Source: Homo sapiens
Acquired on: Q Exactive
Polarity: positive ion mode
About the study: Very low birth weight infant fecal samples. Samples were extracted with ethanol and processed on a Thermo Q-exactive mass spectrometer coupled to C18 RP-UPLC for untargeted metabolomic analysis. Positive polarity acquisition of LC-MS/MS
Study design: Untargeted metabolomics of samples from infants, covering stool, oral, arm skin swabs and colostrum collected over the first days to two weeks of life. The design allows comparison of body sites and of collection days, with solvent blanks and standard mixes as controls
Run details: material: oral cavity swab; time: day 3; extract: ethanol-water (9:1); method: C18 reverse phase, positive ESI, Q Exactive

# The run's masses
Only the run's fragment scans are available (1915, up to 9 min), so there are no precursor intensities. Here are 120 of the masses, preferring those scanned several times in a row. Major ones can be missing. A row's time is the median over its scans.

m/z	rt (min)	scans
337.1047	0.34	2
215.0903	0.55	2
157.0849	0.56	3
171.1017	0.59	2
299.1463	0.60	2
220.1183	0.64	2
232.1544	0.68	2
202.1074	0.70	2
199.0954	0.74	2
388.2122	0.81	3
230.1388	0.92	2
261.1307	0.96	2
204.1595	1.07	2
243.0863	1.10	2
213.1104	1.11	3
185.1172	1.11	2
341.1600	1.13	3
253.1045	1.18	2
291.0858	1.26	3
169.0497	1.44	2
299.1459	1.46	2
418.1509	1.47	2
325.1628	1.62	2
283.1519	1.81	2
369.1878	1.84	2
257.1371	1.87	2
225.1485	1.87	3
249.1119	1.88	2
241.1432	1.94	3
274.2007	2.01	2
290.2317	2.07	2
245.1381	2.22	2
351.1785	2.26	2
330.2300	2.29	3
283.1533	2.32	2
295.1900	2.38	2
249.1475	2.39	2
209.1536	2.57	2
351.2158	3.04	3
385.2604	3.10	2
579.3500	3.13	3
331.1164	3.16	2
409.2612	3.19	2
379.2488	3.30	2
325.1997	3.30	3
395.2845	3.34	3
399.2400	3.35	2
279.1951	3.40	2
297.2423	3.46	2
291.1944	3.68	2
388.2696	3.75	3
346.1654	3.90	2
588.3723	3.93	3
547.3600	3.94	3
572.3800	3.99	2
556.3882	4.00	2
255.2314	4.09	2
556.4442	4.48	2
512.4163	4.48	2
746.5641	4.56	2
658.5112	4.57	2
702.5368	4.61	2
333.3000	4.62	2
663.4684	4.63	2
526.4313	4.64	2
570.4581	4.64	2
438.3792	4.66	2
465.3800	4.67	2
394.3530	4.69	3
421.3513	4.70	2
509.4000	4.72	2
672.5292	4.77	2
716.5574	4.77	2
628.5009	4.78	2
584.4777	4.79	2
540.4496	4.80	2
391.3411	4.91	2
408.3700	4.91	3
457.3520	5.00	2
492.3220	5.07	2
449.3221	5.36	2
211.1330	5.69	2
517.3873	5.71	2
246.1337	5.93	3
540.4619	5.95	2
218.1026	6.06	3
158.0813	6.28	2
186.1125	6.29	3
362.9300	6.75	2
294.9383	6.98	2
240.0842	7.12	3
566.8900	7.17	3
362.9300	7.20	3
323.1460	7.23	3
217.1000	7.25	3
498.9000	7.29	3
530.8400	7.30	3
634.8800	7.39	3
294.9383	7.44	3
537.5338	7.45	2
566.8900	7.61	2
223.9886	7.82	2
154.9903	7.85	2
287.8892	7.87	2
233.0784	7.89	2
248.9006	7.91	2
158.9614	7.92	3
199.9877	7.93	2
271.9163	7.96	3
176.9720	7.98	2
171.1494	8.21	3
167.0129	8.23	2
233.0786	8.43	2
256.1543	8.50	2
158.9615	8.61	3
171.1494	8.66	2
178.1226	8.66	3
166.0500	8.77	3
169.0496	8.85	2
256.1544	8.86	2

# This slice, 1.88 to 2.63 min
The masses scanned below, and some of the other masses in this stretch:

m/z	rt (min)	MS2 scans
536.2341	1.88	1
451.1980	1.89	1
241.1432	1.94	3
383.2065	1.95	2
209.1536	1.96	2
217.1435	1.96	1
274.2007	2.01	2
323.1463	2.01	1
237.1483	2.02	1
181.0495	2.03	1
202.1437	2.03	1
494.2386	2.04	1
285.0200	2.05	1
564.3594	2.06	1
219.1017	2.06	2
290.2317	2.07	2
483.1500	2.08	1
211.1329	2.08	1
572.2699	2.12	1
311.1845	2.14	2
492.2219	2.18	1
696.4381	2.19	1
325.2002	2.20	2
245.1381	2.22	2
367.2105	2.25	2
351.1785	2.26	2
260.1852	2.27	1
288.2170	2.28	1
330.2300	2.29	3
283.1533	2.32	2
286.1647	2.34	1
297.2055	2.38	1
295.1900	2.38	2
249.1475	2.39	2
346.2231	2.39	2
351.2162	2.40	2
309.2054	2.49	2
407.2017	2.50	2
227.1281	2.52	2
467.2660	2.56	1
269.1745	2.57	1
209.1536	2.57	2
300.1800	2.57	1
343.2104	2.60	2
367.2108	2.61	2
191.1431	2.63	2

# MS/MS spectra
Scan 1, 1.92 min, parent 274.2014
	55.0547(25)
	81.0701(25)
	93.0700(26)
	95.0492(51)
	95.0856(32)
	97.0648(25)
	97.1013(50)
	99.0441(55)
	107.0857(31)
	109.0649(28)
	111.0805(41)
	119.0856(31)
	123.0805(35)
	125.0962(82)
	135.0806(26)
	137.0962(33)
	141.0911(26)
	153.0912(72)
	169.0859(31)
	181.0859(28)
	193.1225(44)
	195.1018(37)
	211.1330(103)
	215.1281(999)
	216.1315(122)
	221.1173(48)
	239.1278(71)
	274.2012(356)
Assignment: Likely formula C14H28NO4 ([M]+, ion C14H28NO4+). Estimated probability 0.85.
Candidates for C14H28NO4 [M]+, with the chance of each:
- 2-(8-carboxyoctanoyloxy)ethyl-trimethylazanium, C[N+](C)(C)CCOC(=O)CCCCCCCC(=O)O (in silico): 0.11
- not listed: 0.89

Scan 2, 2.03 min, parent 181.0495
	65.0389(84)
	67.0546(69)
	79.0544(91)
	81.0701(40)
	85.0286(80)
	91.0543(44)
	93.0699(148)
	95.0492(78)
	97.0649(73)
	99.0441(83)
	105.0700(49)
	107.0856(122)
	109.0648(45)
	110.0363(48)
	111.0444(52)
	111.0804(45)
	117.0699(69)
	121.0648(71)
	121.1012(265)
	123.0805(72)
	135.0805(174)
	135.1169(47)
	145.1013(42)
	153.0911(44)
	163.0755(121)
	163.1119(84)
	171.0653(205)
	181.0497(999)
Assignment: The ion is C9H9O4+. May be an in-source fragment.

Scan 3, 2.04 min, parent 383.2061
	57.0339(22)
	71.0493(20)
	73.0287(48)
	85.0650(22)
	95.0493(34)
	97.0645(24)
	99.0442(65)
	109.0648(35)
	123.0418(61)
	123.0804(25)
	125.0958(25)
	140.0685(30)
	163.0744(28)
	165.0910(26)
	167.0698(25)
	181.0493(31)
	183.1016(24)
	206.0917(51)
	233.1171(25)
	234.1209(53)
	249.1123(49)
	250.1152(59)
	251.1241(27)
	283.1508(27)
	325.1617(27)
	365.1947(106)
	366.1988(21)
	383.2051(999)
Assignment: Tentative composition C18H32NaO7+. This scan alone may not settle the call. Estimated probability 0.60.

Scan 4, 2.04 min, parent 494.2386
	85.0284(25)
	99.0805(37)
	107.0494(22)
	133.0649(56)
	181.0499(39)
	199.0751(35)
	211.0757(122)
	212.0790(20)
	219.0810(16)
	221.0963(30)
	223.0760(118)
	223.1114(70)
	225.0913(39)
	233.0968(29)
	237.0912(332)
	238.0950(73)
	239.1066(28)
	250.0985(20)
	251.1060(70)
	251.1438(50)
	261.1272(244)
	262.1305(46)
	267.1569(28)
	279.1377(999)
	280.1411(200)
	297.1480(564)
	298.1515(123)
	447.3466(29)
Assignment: The ion is C25H36NO9+. Estimated probability 1.00.

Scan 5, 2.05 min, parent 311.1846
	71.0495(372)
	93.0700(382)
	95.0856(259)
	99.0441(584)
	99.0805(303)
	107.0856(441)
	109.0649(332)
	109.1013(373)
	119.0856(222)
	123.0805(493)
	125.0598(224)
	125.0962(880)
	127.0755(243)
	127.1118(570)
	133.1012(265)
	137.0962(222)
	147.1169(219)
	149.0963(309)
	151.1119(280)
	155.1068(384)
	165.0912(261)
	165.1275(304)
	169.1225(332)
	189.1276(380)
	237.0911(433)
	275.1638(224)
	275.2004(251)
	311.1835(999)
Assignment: Tentative composition C17H27O5+. Estimated probability 0.87.

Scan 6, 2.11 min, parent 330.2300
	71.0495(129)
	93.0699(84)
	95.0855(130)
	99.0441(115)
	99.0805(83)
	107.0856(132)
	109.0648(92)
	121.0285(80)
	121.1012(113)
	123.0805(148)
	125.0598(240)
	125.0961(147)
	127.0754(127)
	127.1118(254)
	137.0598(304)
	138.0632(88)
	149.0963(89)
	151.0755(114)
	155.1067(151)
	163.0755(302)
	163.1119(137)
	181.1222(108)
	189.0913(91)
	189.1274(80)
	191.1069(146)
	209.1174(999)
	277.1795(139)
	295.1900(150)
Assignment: Low-mass fragments fit 107.0856 C8H11+, 95.0855 C7H11+, 93.0699 C7H9+, 71.0495 C4H7O+.

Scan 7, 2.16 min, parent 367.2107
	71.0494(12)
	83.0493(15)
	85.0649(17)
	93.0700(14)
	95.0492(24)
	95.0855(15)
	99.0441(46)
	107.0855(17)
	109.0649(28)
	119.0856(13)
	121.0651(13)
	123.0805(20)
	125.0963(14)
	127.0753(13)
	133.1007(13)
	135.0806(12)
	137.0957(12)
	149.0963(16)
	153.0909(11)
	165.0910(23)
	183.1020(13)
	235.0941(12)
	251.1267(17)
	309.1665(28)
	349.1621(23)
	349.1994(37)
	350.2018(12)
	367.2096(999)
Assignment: Tentative composition C18H32NaO6+. Estimated probability 0.77.

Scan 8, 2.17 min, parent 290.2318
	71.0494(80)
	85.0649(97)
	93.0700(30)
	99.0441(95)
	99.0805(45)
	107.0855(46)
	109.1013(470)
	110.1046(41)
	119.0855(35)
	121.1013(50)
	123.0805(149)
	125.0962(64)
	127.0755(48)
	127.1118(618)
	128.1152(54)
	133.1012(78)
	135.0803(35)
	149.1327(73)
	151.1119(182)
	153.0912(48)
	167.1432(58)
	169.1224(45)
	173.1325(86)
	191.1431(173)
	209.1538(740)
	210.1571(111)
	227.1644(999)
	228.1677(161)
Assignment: Likely formula C15H28O4 ([M+NH4]+, ion C15H32NO4+). Estimated probability 0.86.

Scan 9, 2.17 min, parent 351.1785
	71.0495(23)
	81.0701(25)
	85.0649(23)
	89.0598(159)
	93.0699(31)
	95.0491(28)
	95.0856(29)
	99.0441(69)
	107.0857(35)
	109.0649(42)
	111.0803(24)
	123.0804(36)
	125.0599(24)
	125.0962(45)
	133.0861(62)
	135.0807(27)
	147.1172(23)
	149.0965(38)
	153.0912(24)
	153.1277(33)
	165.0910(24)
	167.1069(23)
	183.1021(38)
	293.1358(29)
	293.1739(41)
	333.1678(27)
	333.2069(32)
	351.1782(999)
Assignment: Tentative composition C17H28NaO6+. This scan alone may not settle the call. Estimated probability 0.70.

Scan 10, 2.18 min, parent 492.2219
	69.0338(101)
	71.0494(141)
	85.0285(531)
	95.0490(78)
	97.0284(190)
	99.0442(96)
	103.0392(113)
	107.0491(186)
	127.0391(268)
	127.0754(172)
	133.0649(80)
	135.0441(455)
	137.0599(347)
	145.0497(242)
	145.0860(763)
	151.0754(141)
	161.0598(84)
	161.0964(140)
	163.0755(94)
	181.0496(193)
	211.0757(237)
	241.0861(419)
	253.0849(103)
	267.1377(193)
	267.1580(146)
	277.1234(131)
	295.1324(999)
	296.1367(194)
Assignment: Tentative formulas, best first: C25H34NO9+ 0.72. Top candidate: [M+NH4]+ of C25H30O9. Low-mass fragments fit 145.0860 C7H13O3+, 127.0391 C6H7O3+, 103.0392 C4H7O3+, 85.0285 C4H5O2+, 71.0494 C4H7O+.

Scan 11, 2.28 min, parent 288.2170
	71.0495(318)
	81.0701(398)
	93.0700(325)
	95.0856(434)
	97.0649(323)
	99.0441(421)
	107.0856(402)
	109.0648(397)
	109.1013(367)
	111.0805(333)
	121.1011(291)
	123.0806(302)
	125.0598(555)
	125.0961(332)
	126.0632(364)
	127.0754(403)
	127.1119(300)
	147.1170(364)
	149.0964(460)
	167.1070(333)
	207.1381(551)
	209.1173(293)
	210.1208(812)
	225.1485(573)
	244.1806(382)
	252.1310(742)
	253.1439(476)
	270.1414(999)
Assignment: Tentative composition C15H30NO4+. This scan alone may not settle the call. Estimated probability 0.70.

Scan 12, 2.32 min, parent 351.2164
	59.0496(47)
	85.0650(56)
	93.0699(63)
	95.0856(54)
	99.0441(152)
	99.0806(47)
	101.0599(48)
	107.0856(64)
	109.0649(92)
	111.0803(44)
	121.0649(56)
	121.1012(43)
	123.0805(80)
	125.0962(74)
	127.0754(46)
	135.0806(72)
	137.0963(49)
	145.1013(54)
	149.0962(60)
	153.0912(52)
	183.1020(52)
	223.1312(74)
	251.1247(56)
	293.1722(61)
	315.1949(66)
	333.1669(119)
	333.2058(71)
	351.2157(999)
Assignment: The ion is C20H31O5+. This scan alone may not settle the call. Estimated probability 0.98.

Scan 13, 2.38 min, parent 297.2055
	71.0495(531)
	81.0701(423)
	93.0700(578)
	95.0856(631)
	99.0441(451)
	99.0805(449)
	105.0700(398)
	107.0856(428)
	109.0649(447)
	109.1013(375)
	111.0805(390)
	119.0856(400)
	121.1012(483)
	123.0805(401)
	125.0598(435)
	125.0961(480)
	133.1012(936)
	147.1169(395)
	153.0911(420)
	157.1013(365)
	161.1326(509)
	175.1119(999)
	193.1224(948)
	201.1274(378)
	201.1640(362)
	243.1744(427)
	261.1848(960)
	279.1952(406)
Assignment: Likely formula C17H28O4 ([M+H]+, ion C17H29O4+). Estimated probability 0.77.
Candidates for C17H28O4 [M+H]+, with the chance of each:
- Albocycline K3, CC1=CC=CC(C)(O)CCC(=O)OC(C)C(C)CCC1O: 0.11
- 2,3-dihydrocineromycin B, CC1=CCCC(C)C(C)OC(=O)CCC(C)(O)C=CC1O: 0.07
- not listed: 0.82

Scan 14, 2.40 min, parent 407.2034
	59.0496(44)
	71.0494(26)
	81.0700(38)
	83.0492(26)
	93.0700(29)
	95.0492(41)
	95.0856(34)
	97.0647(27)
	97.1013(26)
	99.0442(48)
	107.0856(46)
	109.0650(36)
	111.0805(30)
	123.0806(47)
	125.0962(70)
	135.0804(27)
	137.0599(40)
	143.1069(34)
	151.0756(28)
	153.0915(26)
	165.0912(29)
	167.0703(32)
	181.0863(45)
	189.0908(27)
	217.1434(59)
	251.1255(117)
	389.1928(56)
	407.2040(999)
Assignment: Likely formula C20H32O7 ([M+Na]+, ion C20H32NaO7+). Estimated probability 0.89.

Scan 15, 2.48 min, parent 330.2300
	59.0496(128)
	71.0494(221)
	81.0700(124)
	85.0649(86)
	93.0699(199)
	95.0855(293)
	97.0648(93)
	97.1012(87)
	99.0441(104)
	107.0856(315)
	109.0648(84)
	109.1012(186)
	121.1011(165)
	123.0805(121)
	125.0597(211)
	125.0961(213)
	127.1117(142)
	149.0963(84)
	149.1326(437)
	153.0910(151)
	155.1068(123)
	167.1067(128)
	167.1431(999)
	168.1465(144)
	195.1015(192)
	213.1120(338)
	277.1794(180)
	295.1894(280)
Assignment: Low-mass fragments fit 149.1326 C11H17+, 107.0856 C8H11+, 95.0855 C7H11+, 93.0699 C7H9+, 71.0494 C4H7O+.

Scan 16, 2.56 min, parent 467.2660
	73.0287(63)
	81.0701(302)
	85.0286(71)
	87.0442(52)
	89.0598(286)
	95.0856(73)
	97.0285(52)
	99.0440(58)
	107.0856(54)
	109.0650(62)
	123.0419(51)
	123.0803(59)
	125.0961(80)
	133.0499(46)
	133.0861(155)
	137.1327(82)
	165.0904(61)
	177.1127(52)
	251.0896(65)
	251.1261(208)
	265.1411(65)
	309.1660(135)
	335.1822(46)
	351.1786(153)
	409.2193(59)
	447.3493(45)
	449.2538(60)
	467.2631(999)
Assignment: Low-mass fragments fit 137.1327 C10H17+, 133.0861 C6H13O3+, 95.0856 C7H11+, 89.0598 C4H9O2+, 81.0701 C6H9+. Often a marker: 133.0861 (polyethylene glycol unit), 89.0598 (polyethylene glycol unit); isomers are possible.

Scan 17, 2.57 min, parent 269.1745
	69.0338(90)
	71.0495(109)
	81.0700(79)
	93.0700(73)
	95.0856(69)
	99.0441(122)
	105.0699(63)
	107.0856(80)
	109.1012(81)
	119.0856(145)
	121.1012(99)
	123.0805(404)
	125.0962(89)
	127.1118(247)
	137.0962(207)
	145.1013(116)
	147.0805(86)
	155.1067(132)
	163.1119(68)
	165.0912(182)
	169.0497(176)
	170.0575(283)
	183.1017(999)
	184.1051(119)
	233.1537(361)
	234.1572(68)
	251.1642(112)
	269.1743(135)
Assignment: The ion is C15H25O4+. Estimated probability 1.00.

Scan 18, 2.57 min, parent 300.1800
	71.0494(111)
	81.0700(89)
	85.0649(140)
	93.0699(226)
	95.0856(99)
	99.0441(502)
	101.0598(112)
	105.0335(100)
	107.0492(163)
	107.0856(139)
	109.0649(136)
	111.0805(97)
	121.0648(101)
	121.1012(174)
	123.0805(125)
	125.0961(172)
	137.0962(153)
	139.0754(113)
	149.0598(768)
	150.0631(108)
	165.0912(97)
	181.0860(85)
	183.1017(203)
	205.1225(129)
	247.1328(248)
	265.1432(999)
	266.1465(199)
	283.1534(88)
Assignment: Likely formula C15H22O5 ([M+NH4]+, ion C15H26NO5+). Estimated probability 0.95.

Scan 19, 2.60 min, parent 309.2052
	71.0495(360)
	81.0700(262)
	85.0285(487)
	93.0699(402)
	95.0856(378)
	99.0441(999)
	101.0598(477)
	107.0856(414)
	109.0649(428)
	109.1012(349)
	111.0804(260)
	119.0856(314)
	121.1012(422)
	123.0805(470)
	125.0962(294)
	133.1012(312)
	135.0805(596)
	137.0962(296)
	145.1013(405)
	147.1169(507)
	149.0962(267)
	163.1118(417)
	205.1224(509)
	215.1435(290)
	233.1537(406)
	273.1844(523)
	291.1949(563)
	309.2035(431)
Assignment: The ion is C18H29O4+. Estimated probability 0.97.

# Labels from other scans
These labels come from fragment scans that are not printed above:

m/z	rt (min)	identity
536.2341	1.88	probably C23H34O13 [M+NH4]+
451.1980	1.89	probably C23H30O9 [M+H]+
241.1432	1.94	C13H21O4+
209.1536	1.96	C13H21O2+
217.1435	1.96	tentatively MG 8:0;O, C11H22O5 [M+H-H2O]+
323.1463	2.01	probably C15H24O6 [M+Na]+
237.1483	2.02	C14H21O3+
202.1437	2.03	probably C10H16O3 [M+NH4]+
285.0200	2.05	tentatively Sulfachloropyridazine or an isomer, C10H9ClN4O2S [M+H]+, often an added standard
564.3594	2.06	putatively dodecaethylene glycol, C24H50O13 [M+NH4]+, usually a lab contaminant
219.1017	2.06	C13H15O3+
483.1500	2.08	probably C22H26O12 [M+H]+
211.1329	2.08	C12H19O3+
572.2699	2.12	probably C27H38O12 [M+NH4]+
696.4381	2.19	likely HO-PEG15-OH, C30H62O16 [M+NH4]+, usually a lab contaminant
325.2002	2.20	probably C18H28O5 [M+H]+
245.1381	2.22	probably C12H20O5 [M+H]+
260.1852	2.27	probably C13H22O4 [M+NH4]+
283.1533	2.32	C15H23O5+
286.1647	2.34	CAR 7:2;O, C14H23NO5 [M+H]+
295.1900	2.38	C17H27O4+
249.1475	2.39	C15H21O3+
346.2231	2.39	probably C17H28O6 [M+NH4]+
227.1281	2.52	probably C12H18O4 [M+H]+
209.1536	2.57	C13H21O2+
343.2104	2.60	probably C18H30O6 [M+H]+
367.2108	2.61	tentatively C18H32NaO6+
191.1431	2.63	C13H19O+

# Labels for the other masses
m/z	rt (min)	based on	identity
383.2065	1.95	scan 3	tentatively C18H32NaO7+
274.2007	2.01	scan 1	probably C14H28NO4 [M]+
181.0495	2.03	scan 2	probably C9H9O4+
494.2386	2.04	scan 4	C25H36NO9+
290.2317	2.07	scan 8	probably C15H28O4 [M+NH4]+
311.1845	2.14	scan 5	tentatively C17H27O5+
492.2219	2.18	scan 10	unknown
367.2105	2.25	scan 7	tentatively C18H32NaO6+
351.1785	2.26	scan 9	tentatively C17H28NaO6+
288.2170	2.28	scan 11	tentatively C15H30NO4+
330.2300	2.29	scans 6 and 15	unknown
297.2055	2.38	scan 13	probably C17H28O4 [M+H]+
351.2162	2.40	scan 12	probably C20H31O5+
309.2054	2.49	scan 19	C18H29O4+
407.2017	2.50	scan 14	probably C20H32O7 [M+Na]+
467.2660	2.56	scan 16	unknown
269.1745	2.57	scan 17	C15H25O4+
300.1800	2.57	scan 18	probably C15H22O5 [M+NH4]+